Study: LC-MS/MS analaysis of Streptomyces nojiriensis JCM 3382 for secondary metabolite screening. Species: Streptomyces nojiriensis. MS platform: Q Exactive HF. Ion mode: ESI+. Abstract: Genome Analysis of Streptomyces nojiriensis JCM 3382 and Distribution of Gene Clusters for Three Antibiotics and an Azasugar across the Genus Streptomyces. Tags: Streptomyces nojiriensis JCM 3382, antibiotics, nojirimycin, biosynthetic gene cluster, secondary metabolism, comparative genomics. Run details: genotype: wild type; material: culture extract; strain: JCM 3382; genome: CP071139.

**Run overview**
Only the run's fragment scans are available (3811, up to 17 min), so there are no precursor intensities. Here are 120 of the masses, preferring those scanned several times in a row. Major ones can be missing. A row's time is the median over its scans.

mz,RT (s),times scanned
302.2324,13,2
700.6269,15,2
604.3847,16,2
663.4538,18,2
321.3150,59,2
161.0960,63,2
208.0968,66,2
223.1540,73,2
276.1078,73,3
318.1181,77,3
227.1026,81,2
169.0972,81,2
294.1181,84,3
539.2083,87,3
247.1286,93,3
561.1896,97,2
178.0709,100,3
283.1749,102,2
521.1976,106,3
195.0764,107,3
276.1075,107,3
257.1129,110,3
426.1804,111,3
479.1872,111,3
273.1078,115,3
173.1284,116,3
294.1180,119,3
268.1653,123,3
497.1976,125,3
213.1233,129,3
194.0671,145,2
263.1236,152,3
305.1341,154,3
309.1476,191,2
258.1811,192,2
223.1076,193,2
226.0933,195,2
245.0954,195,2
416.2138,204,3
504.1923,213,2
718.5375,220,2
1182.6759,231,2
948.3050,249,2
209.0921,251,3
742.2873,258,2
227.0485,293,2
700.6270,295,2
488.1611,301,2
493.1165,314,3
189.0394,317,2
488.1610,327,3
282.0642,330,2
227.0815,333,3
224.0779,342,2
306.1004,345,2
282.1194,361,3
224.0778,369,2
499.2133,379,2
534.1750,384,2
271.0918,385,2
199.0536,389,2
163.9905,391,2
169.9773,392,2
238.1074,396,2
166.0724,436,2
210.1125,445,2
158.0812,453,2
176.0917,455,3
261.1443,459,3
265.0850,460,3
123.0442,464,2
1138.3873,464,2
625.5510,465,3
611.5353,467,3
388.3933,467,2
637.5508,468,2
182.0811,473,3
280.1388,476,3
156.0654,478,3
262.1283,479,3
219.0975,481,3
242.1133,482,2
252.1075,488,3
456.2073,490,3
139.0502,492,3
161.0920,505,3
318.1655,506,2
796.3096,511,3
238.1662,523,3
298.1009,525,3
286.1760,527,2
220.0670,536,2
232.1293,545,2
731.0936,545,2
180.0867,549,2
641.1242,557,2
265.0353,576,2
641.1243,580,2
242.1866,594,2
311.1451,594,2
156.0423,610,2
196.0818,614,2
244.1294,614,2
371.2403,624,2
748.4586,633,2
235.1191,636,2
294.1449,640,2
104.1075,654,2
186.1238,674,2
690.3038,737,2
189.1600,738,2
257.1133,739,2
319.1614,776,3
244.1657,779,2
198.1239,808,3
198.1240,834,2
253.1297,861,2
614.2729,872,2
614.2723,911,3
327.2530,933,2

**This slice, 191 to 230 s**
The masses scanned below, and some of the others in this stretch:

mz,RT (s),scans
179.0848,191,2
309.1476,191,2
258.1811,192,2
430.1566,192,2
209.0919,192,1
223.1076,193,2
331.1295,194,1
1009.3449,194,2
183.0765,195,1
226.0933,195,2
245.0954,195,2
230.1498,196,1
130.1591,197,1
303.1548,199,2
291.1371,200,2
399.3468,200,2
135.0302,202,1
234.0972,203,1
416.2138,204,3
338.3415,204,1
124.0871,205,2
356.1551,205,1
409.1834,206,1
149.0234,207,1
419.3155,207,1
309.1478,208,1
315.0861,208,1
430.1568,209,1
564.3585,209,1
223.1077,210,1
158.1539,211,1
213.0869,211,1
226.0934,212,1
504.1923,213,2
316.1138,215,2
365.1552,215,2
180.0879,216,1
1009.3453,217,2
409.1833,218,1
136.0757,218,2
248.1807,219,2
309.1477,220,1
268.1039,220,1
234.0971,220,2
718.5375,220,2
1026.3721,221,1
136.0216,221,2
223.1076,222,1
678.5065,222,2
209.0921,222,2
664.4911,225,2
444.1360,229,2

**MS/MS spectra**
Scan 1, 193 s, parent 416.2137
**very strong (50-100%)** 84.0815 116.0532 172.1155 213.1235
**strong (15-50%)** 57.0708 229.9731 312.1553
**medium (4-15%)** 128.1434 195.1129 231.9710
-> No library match. No confident formula. By mass alone: 128.1434 C8H18N+, 84.0815 C5H10N+. Possible markers: 84.0815 (lysine or pipecolate immonium).

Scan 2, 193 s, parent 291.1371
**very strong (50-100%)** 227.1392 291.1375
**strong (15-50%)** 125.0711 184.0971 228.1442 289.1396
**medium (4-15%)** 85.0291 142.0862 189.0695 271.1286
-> Best ion formula, uncertain: C12H23N2O4S+.
Peak formulas, by exact mass:
  291.1375 C12H23N2O4S+ precursor
  227.1392 C11H19N2O3+ (CH4OS lost)
  189.0695 C7H13N2O2S+
  184.0971 C9H14NO3+
  142.0862 C7H12NO2+
  125.0711 C6H9N2O+
  85.0291 C4H5O2+

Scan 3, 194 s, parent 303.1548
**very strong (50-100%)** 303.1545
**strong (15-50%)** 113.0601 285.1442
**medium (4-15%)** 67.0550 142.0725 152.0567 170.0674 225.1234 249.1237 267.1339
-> C13H23N2O6+; most likely C13H22N2O6 as [M+H]+. No structure assigned.
Peak formulas, by exact mass:
  303.1545 C13H23N2O6+ precursor
  249.1237 C13H17N2O3+ (3 H2O lost)
  225.1234 C11H17N2O3+ (C2H6O3 lost)
  170.0674 C4H12NO6+
  152.0567 C4H10NO5+
  113.0601 C6H9O2+
  67.0550 C5H7+

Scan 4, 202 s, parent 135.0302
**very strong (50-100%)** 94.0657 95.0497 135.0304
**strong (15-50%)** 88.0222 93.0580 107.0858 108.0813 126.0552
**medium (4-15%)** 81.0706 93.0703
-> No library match. No confident formula.

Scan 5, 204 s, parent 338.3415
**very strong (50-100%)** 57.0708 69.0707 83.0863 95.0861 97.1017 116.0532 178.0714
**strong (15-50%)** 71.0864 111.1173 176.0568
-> Composition C22H44NO+; not identified further.
Peak formulas, by exact mass:
  111.1173 C8H15+
  97.1017 C7H13+
  95.0861 C7H11+
  83.0863 C6H11+
  71.0864 C5H11+
  69.0707 C5H9+
  57.0708 C4H9+

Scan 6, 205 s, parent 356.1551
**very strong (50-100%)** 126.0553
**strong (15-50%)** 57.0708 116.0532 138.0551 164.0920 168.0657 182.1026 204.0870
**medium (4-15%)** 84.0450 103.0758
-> C13H26NO10+; most likely C13H25NO10 as [M+H]+. No structure assigned. Likely class: Organooxygen compounds.
Peak formulas, by exact mass:
  204.0870 C8H14NO5+
  182.1026 C6H16NO5+
  168.0657 C8H10NO3+
  164.0920 C6H14NO4+
  138.0551 C7H8NO2+
  126.0553 C6H8NO2+
  103.0758 C5H11O2+
  84.0450 C4H6NO+
  57.0708 C4H9+
Possible structures for C13H25NO10 [M+H]+ (probability):
  4-O-(2-acetamido-2-deoxy-glucopyranosyl)-ribitol, CC(=O)NC1C(OC(CO)C(O)C(O)CO)OC(CO)C(O)C1O, p=0.38
  CC(=O)NC1C(O)OC(CO)C(OCOC(CO)C(O)CO)C1O, p=0.10
  not listed, p=0.52

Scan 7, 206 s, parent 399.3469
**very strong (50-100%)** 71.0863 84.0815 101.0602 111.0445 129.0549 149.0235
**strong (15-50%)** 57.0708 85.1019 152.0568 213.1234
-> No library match. No confident formula. By mass alone: 149.0235 C8H5O3+, 129.0549 C6H9O3+, 111.0445 C6H7O2+, 101.0602 C5H9O2+, 85.1019 C6H13+, 84.0815 C5H10N+. Possible markers: 149.0235 (phthalate), 84.0815 (lysine or pipecolate immonium).

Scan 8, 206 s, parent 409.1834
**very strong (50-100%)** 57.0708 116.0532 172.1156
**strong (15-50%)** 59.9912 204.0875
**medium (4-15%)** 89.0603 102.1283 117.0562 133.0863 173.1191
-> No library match. No confident formula. By mass alone: 102.1283 C6H16N+, 89.0603 C4H9O2+.

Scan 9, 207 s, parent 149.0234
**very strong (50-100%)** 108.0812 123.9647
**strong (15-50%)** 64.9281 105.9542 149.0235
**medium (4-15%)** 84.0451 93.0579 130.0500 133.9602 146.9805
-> Best ion formula, uncertain: C8H5O3+. Possibly formed in the source. Some main peaks are unassigned, so the spectrum may be mixed.

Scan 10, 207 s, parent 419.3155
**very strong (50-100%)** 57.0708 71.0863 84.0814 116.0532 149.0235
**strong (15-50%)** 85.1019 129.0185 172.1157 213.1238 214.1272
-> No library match. No confident formula. By mass alone: 149.0235 C8H5O3+, 129.0185 C5H5O4+, 85.1019 C6H13+, 84.0814 C5H10N+. Possible markers: 149.0235 (phthalate), 84.0814 (lysine or pipecolate immonium).

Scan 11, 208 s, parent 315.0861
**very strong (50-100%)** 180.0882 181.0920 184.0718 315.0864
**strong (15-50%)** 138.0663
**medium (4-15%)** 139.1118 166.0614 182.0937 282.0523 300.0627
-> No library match. No confident formula. By mass alone: 138.0663 C6H8N3O+.

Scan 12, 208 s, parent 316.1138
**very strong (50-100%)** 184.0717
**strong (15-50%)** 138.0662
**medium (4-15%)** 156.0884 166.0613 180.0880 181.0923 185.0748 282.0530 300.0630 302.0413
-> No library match. No confident formula. Precursor loses C5H8O4 to 184.0717. By mass alone: 166.0613 C7H8N3O2+, 138.0662 C6H8N3O+.

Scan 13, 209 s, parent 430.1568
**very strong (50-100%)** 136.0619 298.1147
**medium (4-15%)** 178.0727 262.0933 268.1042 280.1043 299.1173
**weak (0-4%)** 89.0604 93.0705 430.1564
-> C16H24N5O9+; most likely C16H23N5O9 as [M+H]+. No structure assigned.
Peak formulas, by exact mass:
  430.1564 C16H24N5O9+ precursor
  262.0933 C10H16NO7+
  178.0727 C7H8N5O+
Possible structures for C16H23N5O9 [M+H]+ (probability):
  OCC1OC(Nc2ncnc3c2ncn3C2OC(CO)C(O)C2O)C(O)C(O)C1O (in silico), p=0.10
  N=C1N=CN=C2N(C3OC(CO)C(O)C3O)C=NC12C1OC(CO)C(O)C(O)C1O, p=0.07
  O=C(CNc1ncnc2c1ncn2C1OC(CO)C(O)C1O)C(O)C(O)C(O)CO (in silico), p=0.03
  not listed, p=0.80

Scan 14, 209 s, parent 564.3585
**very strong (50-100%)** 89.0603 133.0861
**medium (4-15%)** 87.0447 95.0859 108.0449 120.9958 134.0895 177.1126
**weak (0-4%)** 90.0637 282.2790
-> Formula C24H50O13, ion [M+NH4]+. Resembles dodecaethylene glycol (OCCOCCOCCOCCOCCOCCOCCOCCOCCOCCOCCOCCO) but not peak for peak; possibly an isomer. Compound class: Organic oxygen compounds / Organooxygen compounds.
Peak formulas, by exact mass:
  177.1126 C8H17O4+
  133.0861 C6H13O3+
  89.0603 C4H9O2+
  87.0447 C4H7O2+

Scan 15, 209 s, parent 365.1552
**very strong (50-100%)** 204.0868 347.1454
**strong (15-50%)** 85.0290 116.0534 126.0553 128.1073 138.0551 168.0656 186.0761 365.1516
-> C14H25N2O9+; most likely C14H24N2O9 as [M+H]+. No structure assigned.
Peak formulas, by exact mass:
  347.1454 C14H23N2O8+ (H2O lost)
  204.0868 C8H14NO5+
  186.0761 C8H12NO4+
  168.0656 C8H10NO3+
  138.0551 C7H8NO2+
  128.1073 C7H14NO+
  126.0553 C6H8NO2+
  85.0290 C4H5O2+

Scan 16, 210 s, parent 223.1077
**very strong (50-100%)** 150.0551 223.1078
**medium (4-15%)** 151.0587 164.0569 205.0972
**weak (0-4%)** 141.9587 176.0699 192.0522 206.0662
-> Best ion formula, uncertain: C11H15N2O3+. The call may need more than this one scan.
Peak formulas, by exact mass:
  223.1078 C11H15N2O3+ precursor
  205.0972 C11H13N2O2+ (H2O lost)
  150.0551 C8H8NO2+ (C3H7NO lost)

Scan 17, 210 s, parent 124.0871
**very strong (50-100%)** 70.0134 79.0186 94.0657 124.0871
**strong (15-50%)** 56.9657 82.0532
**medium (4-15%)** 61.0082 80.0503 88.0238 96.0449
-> Best ion formula, uncertain: C6H10N3+. The call may need more than this one scan.

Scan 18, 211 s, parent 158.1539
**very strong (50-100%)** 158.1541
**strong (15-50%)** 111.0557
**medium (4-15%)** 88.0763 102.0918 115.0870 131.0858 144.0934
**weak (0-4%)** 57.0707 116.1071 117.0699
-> C9H20NO+; most likely C9H19NO as [M+H]+. No structure assigned.

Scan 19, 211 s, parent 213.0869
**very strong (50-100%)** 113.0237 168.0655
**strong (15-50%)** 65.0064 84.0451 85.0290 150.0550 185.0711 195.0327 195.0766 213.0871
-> C9H13N2O4+; most likely C9H12N2O4 as [M+H]+. No structure assigned.
Peak formulas, by exact mass:
  213.0871 C9H13N2O4+ precursor
  195.0766 C9H11N2O3+ (H2O lost)
  168.0655 C8H10NO3+ (CH3NO lost)
  150.0550 C8H8NO2+ (CH5NO2 lost)
  113.0237 C5H5O3+
  85.0290 C4H5O2+
  84.0451 C4H6NO+

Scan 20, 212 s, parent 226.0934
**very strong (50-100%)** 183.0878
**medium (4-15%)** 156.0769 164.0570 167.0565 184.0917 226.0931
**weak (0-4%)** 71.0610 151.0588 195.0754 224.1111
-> C8H12N5O3+; most likely C8H11N5O3 as [M+H]+. No structure assigned.
Peak formulas, by exact mass:
  226.0931 C8H12N5O3+ precursor
  183.0878 C7H11N4O2+ (HNCO lost)
  167.0565 C6H7N4O2+ (C2H5NO lost)
  164.0570 C6H6N5O+ (C2H6O2 lost)
  156.0769 C6H10N3O2+ (C2H2N2O lost)

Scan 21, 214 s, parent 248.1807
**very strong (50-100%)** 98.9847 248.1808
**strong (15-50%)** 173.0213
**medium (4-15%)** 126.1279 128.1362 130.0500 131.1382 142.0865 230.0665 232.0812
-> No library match. No confident formula. By mass alone: 126.1279 C8H16N+.

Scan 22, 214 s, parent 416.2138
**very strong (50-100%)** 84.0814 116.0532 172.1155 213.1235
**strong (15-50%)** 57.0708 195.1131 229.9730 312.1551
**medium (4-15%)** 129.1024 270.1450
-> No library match. No confident formula. By mass alone: 129.1024 C6H13N2O+, 84.0814 C5H10N+. Possible markers: 84.0814 (lysine or pipecolate immonium).

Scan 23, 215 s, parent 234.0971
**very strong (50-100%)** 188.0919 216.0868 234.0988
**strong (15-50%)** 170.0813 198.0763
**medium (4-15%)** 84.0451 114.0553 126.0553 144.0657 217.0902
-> C9H16NO6+; most likely C9H15NO6 as [M+H]+. No structure assigned. Likely class: Carboxylic acids and derivatives.
Peak formulas, by exact mass:
  234.0988 C9H16NO6+ precursor
  216.0868 C9H14NO5+ (H2O lost)
  198.0763 C9H12NO4+ (2 H2O lost)
  188.0919 C8H14NO4+ (CH2O2 lost)
  170.0813 C8H12NO3+ (CH2O2 + H2O lost)
  144.0657 C6H10NO3+ (C3H6O3 lost)
  126.0553 C6H8NO2+
  114.0553 C5H8NO2+
  84.0451 C4H6NO+

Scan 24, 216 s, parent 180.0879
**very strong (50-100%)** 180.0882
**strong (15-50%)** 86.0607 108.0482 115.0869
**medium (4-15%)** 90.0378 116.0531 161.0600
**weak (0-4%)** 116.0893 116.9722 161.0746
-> Best ion formula, uncertain: C6H15N2O2S+. The selected precursor is its M+1 isotope peak.

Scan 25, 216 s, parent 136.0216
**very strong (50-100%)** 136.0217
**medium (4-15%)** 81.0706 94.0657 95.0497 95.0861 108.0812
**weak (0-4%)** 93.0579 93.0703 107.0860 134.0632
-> Best ion formula, uncertain: C7H6NS+. The call may need more than this one scan.

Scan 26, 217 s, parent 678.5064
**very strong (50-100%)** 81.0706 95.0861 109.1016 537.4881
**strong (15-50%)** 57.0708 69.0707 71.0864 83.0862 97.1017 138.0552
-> phosphatidylethanolamine; PE 31:0; C36H72NO8P; [M+H]+.
Peak formulas, by exact mass:
  537.4881 C34H65O4+
  138.0552 C7H8NO2+
  109.1016 C8H13+
  97.1017 C7H13+
  95.0861 C7H11+
  83.0862 C6H11+
  81.0706 C6H9+
  71.0864 C5H11+
  69.0707 C5H9+
  57.0708 C4H9+

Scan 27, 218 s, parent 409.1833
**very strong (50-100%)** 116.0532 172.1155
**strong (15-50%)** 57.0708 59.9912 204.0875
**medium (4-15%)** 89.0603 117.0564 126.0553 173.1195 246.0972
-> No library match. No confident formula. By mass alone: 126.0553 C6H8NO2+, 89.0603 C4H9O2+.

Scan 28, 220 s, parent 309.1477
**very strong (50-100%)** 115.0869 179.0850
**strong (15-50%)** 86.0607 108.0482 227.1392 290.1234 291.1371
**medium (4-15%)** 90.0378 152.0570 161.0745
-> C12H25N2O5S+; most likely C12H24N2O5S as [M+H]+. No structure assigned. Likely class: Carboxylic acids and derivatives.
Peak formulas, by exact mass:
  227.1392 C11H19N2O3+
  179.0850 C6H15N2O2S+
  161.0745 C6H13N2OS+
  115.0869 C5H11N2O+
  108.0482 C3H10NOS+
  90.0378 C3H8NS+
  86.0607 C4H8NO+

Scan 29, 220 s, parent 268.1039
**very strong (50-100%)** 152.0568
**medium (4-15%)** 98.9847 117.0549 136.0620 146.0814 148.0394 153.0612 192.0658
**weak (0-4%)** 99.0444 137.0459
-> Composition C10H14N5O4+; not identified further. Likely class: Purine nucleosides.
Peak formulas, by exact mass:
  152.0568 C5H6N5O+
  148.0394 C8H6NO2+
  146.0814 C6H12NO3+
  136.0620 C5H6N5+
  117.0549 C5H9O3+

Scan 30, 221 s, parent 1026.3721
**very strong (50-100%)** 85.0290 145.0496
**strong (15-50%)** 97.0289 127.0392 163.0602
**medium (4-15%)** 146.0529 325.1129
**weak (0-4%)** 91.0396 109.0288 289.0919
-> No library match. No confident formula. By mass alone: 127.0392 C6H7O3+, 97.0289 C5H5O2+, 85.0290 C4H5O2+.

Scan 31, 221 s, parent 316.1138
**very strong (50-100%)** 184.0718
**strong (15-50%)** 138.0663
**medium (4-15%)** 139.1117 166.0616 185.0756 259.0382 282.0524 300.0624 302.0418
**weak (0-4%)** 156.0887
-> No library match. Formula candidates: C12H18N3O7+ 0.43. Precursor loses C5H8O4 to 184.0718. By mass alone: 138.0663 C6H8N3O+.

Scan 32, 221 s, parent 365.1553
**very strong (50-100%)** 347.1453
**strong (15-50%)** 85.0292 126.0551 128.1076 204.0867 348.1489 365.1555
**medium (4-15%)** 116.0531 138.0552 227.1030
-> C14H25N2O9+; most likely C14H24N2O9 as [M+H]+. No structure assigned.
Peak formulas, by exact mass:
  365.1555 C14H25N2O9+ precursor
  347.1453 C14H23N2O8+ (H2O lost)
  227.1030 C10H15N2O4+
  204.0867 C8H14NO5+
  138.0552 C7H8NO2+
  128.1076 C7H14NO+
  126.0551 C6H8NO2+
  85.0292 C4H5O2+

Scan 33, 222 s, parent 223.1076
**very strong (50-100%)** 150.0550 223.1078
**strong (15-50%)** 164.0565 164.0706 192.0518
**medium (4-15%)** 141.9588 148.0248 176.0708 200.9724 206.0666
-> Best ion formula, uncertain: C11H15N2O3+.

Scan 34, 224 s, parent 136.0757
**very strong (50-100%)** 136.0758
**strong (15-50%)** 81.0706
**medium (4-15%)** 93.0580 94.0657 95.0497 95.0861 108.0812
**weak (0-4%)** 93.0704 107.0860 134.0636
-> Composition C8H10NO+; not identified further.
Peak formulas, by exact mass:
  136.0758 C8H10NO+ precursor
  108.0812 C7H10N+ (CO lost)
  95.0497 C6H7O+ (C2H3N lost)
  94.0657 C6H8N+ (C2H2O lost)
  93.0704 C7H9+ (HNCO lost)
  93.0580 C6H7N+•
  81.0706 C6H9+ (C2HNO lost)

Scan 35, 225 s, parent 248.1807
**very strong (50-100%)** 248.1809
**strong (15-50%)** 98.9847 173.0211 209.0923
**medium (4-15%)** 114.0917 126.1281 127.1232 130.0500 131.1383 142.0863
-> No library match. No confident formula. By mass alone: 127.1232 C7H15N2+, 126.1281 C8H16N+, 114.0917 C6H12NO+.

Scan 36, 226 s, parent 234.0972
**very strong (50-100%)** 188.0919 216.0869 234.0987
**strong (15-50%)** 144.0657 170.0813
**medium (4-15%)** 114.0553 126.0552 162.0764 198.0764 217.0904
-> C9H16NO6+; most likely C9H15NO6 as [M+H]+. No structure assigned.
Peak formulas, by exact mass:
  234.0987 C9H16NO6+ precursor
  216.0869 C9H14NO5+ (H2O lost)
  198.0764 C9H12NO4+ (2 H2O lost)
  188.0919 C8H14NO4+ (CH2O2 lost)
  170.0813 C8H12NO3+ (CH2O2 + H2O lost)
  162.0764 C6H12NO4+ (C3H4O2 lost)
  144.0657 C6H10NO3+ (C3H6O3 lost)
  126.0552 C6H8NO2+
  114.0553 C5H8NO2+

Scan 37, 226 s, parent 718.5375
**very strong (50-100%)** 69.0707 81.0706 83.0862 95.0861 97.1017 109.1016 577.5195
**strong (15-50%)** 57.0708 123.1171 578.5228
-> Level 3: PE 34:1 | C39H76NO8P | [M+H]+.
Peak formulas, by exact mass:
  577.5195 C37H69O4+
  123.1171 C9H15+
  109.1016 C8H13+
  97.1017 C7H13+
  95.0861 C7H11+
  83.0862 C6H11+
  81.0706 C6H9+
  69.0707 C5H9+
  57.0708 C4H9+

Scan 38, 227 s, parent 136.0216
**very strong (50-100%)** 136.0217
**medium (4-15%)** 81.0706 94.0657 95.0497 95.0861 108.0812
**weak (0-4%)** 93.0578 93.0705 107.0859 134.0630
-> Best ion formula, uncertain: C7H6NS+. The call may need more than this one scan.

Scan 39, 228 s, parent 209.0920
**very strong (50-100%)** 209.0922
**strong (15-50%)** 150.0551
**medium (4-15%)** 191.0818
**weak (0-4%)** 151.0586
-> C10H13N2O3+; most likely C10H12N2O3 as [M+H]+. No structure assigned.
Peak formulas, by exact mass:
  209.0922 C10H13N2O3+ precursor
  191.0818 C10H11N2O2+ (H2O lost)
  150.0551 C8H8NO2+ (C2H5NO lost)

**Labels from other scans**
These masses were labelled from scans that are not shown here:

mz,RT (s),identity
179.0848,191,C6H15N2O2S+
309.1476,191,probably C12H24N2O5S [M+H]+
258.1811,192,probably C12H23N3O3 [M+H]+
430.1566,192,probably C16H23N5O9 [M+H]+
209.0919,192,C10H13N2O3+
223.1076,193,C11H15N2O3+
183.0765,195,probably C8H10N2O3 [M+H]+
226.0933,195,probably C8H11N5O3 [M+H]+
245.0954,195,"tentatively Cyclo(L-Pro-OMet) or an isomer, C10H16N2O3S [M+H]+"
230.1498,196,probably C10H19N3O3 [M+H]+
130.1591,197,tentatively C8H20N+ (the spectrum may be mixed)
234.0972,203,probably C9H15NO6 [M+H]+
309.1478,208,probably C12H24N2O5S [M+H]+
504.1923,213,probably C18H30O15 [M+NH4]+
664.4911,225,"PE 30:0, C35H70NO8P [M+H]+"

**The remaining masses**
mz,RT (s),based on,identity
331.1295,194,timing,probably [M+Na]+ of the molecule that gives 309.1476 (C12H24N2O5S)
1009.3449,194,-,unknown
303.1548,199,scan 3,probably C13H22N2O6 [M+H]+
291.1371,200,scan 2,tentatively C12H23N2O4S+
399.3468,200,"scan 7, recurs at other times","unknown (perhaps background, or a peak's tail)"
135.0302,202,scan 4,unknown
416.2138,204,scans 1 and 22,unknown
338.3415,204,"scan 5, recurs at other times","C22H44NO+ (perhaps background, or a peak's tail)"
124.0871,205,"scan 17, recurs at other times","tentatively C6H10N3+ (perhaps background, or a peak's tail)"
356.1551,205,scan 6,probably C13H25NO10 [M+H]+
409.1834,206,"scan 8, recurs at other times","unknown (perhaps background, or a peak's tail)"
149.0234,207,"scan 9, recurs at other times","tentatively C8H5O3+ (the spectrum may be mixed) (perhaps background, or a peak's tail)"
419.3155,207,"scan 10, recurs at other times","unknown (perhaps background, or a peak's tail)"
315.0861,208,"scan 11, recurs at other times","unknown (perhaps background, or a peak's tail)"
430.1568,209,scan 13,probably C16H23N5O9 [M+H]+
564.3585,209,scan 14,"tentatively dodecaethylene glycol or an isomer, C24H50O13 [M+NH4]+, usually a lab contaminant"
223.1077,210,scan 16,tentatively C11H15N2O3+
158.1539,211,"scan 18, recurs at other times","probably C9H19NO [M+H]+ (perhaps background, or a peak's tail)"
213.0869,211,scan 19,probably C9H12N2O4 [M+H]+
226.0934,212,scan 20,probably C8H11N5O3 [M+H]+
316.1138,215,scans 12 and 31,unknown
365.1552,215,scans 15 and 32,probably C14H24N2O9 [M+H]+
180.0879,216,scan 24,perhaps an isotope peak of C6H15N2O2S+
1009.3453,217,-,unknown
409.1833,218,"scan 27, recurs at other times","unknown (perhaps background, or a peak's tail)"
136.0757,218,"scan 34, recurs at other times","C8H10NO+ (perhaps background, or a peak's tail)"
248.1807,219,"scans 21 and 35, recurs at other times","unknown (perhaps background, or a peak's tail)"
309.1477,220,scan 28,probably C12H24N2O5S [M+H]+
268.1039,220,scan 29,C10H14N5O4+
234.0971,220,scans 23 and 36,probably C9H15NO6 [M+H]+
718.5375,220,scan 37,"PE 34:1, C39H76NO8P [M+H]+"
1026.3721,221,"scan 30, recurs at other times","unknown (perhaps background, or a peak's tail)"
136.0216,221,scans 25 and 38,tentatively C7H6NS+
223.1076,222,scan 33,tentatively C11H15N2O3+
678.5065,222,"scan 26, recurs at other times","PE 31:0, C36H72NO8P [M+H]+ (perhaps background, or a peak's tail)"
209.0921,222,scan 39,probably C10H12N2O3 [M+H]+
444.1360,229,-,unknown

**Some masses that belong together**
- At 191 s, 2 masses probably come from one molecule, C12H24N2O5S: 309.1476 [M+H]+ and 331.1295 [M+Na]+.